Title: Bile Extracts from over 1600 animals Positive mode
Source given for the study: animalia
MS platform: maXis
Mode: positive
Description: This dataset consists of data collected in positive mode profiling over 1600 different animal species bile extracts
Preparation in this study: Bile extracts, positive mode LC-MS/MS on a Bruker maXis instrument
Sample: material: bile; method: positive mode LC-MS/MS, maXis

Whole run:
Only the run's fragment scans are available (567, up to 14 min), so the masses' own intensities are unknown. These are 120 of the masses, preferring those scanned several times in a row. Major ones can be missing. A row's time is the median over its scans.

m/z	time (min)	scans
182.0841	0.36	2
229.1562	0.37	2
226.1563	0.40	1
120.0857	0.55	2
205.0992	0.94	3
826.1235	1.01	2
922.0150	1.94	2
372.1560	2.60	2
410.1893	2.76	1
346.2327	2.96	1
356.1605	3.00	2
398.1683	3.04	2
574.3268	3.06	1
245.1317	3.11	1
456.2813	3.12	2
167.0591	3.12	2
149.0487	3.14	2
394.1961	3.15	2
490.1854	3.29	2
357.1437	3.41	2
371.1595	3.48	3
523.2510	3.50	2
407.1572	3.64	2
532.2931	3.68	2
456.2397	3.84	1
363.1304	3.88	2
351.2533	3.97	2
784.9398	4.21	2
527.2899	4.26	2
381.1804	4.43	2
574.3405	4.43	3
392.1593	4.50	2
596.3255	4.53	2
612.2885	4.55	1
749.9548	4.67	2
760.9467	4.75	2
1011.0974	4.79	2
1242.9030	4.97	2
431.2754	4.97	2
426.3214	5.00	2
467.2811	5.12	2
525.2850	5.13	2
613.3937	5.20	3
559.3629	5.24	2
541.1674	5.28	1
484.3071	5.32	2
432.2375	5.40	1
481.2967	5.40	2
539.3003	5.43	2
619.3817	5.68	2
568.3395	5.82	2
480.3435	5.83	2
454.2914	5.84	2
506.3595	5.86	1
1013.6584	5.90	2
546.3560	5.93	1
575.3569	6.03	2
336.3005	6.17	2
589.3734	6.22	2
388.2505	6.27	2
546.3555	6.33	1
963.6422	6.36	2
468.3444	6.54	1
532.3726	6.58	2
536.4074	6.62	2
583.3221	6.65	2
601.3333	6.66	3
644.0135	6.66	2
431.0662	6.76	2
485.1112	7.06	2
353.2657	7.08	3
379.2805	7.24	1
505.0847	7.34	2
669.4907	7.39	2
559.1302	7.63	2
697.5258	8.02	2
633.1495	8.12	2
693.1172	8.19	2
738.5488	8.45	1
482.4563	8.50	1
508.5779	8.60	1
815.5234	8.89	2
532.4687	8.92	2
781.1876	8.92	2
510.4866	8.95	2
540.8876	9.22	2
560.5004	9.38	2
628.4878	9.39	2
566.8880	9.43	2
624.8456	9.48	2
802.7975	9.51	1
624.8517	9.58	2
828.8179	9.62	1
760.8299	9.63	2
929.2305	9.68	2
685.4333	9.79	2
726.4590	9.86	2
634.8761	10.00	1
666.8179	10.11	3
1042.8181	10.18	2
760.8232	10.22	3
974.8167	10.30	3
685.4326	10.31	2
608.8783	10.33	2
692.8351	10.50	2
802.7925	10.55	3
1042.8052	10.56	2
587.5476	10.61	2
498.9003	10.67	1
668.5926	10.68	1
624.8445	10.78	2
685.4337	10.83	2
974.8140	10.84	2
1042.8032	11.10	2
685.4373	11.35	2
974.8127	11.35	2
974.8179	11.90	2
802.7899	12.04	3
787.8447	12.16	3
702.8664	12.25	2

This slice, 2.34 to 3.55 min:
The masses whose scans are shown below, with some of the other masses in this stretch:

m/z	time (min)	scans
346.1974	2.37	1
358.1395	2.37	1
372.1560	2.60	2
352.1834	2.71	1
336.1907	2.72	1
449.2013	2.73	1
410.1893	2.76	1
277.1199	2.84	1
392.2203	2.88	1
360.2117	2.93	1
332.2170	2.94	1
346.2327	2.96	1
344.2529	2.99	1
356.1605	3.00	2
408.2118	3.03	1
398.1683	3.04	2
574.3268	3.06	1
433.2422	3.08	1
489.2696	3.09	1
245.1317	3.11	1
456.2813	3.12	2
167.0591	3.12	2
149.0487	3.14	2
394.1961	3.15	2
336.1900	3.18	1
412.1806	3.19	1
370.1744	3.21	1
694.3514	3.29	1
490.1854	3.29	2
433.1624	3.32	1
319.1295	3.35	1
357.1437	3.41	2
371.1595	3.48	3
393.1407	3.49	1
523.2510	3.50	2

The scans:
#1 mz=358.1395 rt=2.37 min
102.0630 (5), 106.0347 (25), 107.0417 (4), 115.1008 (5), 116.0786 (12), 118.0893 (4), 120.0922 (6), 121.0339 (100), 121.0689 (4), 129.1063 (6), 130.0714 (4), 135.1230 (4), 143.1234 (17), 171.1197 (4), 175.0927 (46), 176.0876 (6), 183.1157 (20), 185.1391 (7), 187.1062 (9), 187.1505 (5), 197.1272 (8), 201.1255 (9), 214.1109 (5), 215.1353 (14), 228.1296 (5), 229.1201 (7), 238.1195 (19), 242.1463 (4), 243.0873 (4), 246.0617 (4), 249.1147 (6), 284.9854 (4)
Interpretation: Ion formula C18H20N3O5+; adduct and structure open. A better scan would help confirm this. Much of the strong signal is not assigned to this ion.

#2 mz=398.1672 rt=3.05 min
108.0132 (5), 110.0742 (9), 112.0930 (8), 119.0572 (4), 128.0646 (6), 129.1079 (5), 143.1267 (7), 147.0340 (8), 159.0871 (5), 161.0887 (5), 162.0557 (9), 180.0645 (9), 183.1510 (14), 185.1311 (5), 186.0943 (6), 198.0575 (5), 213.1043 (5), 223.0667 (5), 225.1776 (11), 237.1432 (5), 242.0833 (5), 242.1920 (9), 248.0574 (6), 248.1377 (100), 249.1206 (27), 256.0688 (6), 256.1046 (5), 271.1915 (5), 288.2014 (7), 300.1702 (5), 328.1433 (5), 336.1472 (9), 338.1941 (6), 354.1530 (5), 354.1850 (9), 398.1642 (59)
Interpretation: Ion formula probably C16H29KN3O6+. This ion alone may not settle the call.
Annotated peaks:
- 162.0557 C9H8NO2+
- 180.0645 C9H10NO3+
- 185.1311 C14H17+
- 213.1043 C13H18K+
- 237.1432 C9H21N2O5+
- 248.1377 C13H18N3O2+
- 256.0688 C8H15KN3O4+
- 256.1046 C9H19KN3O3+
- 271.1915 C15H27O4+
- 300.1702 C12H27KN3O3+
- 398.1642 C16H29KN3O6+ precursor

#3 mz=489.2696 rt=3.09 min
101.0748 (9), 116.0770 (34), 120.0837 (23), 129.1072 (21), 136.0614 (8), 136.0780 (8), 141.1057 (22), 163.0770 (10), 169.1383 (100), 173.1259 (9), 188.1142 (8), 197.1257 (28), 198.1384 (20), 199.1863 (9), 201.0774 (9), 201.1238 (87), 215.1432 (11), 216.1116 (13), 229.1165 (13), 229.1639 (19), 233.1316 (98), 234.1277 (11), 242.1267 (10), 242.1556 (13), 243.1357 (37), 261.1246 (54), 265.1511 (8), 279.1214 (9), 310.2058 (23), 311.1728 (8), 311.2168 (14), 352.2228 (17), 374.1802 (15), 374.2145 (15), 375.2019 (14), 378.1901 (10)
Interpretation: Ion formula probably C21H38N5O8+. What was isolated is the M+1 isotope of that ion.

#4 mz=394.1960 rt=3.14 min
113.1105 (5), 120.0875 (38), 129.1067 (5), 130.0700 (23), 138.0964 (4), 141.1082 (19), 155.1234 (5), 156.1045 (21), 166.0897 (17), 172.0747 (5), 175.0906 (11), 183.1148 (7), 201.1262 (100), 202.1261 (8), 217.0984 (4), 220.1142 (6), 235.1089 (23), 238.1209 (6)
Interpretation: Ion C19H28N3O6+, likely [M+H]+ of C19H27N3O6; structure open.

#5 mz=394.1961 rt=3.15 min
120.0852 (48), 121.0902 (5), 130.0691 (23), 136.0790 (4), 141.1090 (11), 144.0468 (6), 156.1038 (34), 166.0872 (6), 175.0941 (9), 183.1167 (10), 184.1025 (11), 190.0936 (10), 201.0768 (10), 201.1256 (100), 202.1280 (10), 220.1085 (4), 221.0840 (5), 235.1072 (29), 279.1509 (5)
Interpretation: Ion C19H28N3O6+, likely [M+H]+ of C19H27N3O6; structure open.
Annotated peaks:
- 166.0872 C9H12NO2+
- 183.1167 C14H15+
- 201.0768 C9H13O5+
- 220.1085 C11H14N3O2+
- 235.1072 C12H15N2O3+
- 279.1509 C18H19N2O+

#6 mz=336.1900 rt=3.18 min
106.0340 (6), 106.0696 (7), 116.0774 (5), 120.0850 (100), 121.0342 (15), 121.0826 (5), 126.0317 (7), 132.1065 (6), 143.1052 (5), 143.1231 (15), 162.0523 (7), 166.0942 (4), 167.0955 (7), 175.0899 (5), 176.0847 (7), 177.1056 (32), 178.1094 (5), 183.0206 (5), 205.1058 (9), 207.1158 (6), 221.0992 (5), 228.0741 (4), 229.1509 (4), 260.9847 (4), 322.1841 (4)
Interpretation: Ion C17H26N3O4+, likely [M+H]+ of C17H25N3O4; structure open. Much of the strong signal is not assigned to this ion.

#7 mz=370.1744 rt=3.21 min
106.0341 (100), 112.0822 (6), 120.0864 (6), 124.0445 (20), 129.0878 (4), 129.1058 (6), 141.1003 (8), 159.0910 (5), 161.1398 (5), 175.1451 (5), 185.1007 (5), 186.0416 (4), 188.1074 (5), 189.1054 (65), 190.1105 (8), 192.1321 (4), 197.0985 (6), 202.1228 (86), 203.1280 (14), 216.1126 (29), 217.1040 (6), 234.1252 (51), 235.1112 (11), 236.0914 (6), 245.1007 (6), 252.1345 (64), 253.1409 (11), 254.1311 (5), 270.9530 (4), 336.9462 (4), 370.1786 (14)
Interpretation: Ion C20H24N3O4+, likely [M+H]+ of C20H23N3O4; structure open.
Annotated peaks:
- 159.0910 C10H11N2+
- 188.1074 C12H14NO+
- 202.1228 C13H16NO+
- 216.1126 C12H14N3O+
- 235.1112 C17H15O+
- 236.0914 C12H14NO4+
- 252.1345 C12H18N3O3+
- 370.1786 C20H24N3O4+ precursor

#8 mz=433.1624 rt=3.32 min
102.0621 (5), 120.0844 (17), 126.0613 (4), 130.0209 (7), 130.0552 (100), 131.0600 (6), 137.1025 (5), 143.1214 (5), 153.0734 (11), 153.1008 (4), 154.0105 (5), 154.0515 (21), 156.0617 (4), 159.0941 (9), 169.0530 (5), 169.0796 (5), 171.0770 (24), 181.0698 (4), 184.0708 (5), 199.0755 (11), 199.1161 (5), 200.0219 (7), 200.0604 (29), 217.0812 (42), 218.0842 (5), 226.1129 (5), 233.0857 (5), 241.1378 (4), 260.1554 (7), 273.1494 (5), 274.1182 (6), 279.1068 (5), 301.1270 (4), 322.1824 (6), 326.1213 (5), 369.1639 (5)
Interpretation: Formula candidates: C18H29N2O8S+, score 0.10.

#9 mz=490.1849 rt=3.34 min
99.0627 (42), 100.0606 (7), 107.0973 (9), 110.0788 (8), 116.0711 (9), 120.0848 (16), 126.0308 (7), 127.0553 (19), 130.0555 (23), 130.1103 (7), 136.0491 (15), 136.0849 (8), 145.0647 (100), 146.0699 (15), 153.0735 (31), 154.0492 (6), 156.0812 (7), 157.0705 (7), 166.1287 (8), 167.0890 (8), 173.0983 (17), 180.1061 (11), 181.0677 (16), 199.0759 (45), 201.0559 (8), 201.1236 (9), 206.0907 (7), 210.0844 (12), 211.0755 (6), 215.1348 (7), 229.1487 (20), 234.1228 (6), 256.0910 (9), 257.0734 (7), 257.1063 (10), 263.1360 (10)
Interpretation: Low-mass fragments fit 156.0812 C11H10N+, 116.0711 C5H10NO2+.

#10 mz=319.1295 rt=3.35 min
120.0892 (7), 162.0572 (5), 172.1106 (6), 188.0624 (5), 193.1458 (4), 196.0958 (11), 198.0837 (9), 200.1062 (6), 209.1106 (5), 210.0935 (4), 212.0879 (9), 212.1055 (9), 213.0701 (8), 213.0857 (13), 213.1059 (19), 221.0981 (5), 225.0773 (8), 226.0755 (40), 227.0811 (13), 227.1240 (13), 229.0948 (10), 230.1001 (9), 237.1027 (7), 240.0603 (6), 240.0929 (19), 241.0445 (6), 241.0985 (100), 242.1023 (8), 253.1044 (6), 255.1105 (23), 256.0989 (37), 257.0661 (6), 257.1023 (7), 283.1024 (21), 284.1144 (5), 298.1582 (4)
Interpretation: Ion C16H19N2O5+, likely [M+H]+ of C16H18N2O5; structure open.
Annotated peaks:
- 172.1106 C12H14N+
- 196.0958 C10H14NO3+
- 200.1062 C13H14NO+
- 212.1055 C14H14NO+
- 213.0857 C9H13N2O4+
- 230.1001 C10H16NO5+
- 237.1027 C15H13N2O+
- 241.0985 C14H13N2O2+
- 253.1044 C13H17O5+
- 255.1105 C15H15N2O2+
Possible structures for C16H18N2O5 [M+H]+ (probability):
- 9% C=CC1=C(C)C(O)(C=C2NC(=O)C(CCC(=O)O)=C2C)NC1=O
- 8% C=CC1=C(C)C(=O)NC1(O)C=C1NC(=O)C(CCC(=O)O)=C1C
- 5% C=CC1=C(C)C(=O)NC1=CC1(O)NC(=O)C(CCC(=O)O)=C1C
- 78% other

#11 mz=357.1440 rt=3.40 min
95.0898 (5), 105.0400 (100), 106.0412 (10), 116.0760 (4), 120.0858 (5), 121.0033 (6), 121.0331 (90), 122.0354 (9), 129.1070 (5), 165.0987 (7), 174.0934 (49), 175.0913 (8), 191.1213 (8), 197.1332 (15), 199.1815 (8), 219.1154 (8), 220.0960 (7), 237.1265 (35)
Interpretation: Ion formula C19H21N2O5+; adduct and structure open. A better scan would help confirm this. Much of the strong signal is not assigned to this ion.

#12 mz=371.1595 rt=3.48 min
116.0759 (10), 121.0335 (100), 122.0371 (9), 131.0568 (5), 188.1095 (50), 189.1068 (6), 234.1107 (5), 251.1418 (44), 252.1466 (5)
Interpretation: Ion formula probably C20H23N2O5+. A better scan would help confirm this. Much of the strong signal is not assigned to this ion.

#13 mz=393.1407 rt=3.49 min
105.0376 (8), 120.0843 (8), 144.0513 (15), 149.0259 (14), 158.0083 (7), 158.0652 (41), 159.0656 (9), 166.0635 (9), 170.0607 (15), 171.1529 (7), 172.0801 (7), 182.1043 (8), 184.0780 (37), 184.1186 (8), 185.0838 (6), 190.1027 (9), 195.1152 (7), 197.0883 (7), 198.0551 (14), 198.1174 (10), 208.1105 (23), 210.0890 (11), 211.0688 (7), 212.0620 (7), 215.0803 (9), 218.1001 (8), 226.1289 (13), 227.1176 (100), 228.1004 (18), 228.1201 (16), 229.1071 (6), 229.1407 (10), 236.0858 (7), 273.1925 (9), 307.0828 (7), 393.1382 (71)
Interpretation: Ion formula probably C20H22N2NaO5+. This ion alone may not settle the call.
Annotated peaks:
- 158.0083 C5H4NO5+
- 170.0607 C11H8NO+
- 197.0883 C7H14N2NaO3+
- 198.0551 C12H8NO2+
- 211.0688 C7H12N2NaO4+
- 227.1176 C14H15N2O+
- 229.1071 C11H17O5+
- 393.1382 C20H22N2NaO5+ precursor

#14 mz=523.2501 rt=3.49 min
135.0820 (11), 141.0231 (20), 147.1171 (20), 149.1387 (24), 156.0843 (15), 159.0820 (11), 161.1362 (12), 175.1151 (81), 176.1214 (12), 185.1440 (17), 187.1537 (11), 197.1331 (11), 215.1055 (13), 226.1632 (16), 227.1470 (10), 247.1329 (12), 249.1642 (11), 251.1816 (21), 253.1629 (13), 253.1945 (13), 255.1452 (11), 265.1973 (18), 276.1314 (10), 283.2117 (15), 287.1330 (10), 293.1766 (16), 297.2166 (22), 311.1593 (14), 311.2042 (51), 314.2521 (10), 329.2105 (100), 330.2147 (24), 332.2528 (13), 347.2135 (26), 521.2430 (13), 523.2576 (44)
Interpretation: Low-mass fragments fit 149.1387 C5H17N4O+, 147.1171 C11H15+.

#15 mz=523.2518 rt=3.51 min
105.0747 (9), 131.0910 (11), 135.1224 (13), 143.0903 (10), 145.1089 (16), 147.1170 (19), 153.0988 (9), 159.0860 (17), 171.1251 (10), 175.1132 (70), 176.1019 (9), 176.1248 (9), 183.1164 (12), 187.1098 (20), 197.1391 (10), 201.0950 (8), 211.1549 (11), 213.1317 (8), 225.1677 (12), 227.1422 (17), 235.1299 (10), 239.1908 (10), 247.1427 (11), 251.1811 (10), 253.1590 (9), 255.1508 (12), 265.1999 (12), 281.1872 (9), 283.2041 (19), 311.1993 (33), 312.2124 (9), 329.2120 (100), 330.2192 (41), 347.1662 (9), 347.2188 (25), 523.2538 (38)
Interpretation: Ion formula probably C27H39O10+.
Annotated peaks:
- 147.1170 C11H15+
- 175.1132 C12H15O+
- 183.1164 C14H15+
- 187.1098 C13H15O+
- 227.1422 C16H19O+
- 251.1811 C19H23+
- 253.1590 C18H21O+
- 265.1999 C13H29O5+
- 281.1872 C20H25O+
- 283.2041 C20H27O+
- 311.1993 C21H27O2+
- 329.2120 C21H29O3+
- 347.1662 C16H27O8+
- 347.2188 C21H31O4+
- 523.2538 C27H39O10+ precursor

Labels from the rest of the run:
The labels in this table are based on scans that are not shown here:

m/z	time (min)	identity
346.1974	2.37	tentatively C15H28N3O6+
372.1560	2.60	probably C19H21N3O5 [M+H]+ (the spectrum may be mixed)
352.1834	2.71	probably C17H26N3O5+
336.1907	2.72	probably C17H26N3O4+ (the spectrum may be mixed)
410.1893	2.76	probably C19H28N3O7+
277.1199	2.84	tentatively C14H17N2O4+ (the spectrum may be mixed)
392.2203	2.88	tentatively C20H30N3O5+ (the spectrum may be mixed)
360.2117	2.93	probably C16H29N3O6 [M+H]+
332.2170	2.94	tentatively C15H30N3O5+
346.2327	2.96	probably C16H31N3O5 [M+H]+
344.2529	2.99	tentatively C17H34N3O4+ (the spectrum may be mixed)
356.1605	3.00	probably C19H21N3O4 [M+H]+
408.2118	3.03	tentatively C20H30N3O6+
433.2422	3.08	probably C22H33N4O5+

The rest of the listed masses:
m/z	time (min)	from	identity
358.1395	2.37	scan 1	probably C18H20N3O5+ (the spectrum may be mixed)
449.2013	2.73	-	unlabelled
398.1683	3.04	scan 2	tentatively C16H29KN3O6+
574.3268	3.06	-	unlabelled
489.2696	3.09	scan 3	perhaps an isotope peak of C21H38N5O8+
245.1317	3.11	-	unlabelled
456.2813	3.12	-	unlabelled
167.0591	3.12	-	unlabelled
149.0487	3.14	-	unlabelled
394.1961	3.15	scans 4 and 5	probably C19H27N3O6 [M+H]+
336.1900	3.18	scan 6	probably C17H25N3O4 [M+H]+ (the spectrum may be mixed)
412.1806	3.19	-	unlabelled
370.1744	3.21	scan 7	probably C20H23N3O4 [M+H]+
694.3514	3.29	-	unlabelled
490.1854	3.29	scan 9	unlabelled
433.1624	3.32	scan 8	unlabelled
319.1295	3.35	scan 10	probably C16H18N2O5 [M+H]+
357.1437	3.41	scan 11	probably C19H21N2O5+ (the spectrum may be mixed)
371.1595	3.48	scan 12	tentatively C20H23N2O5+ (the spectrum may be mixed)
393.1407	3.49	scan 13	tentatively C20H22N2NaO5+
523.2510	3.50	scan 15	tentatively C27H39O10+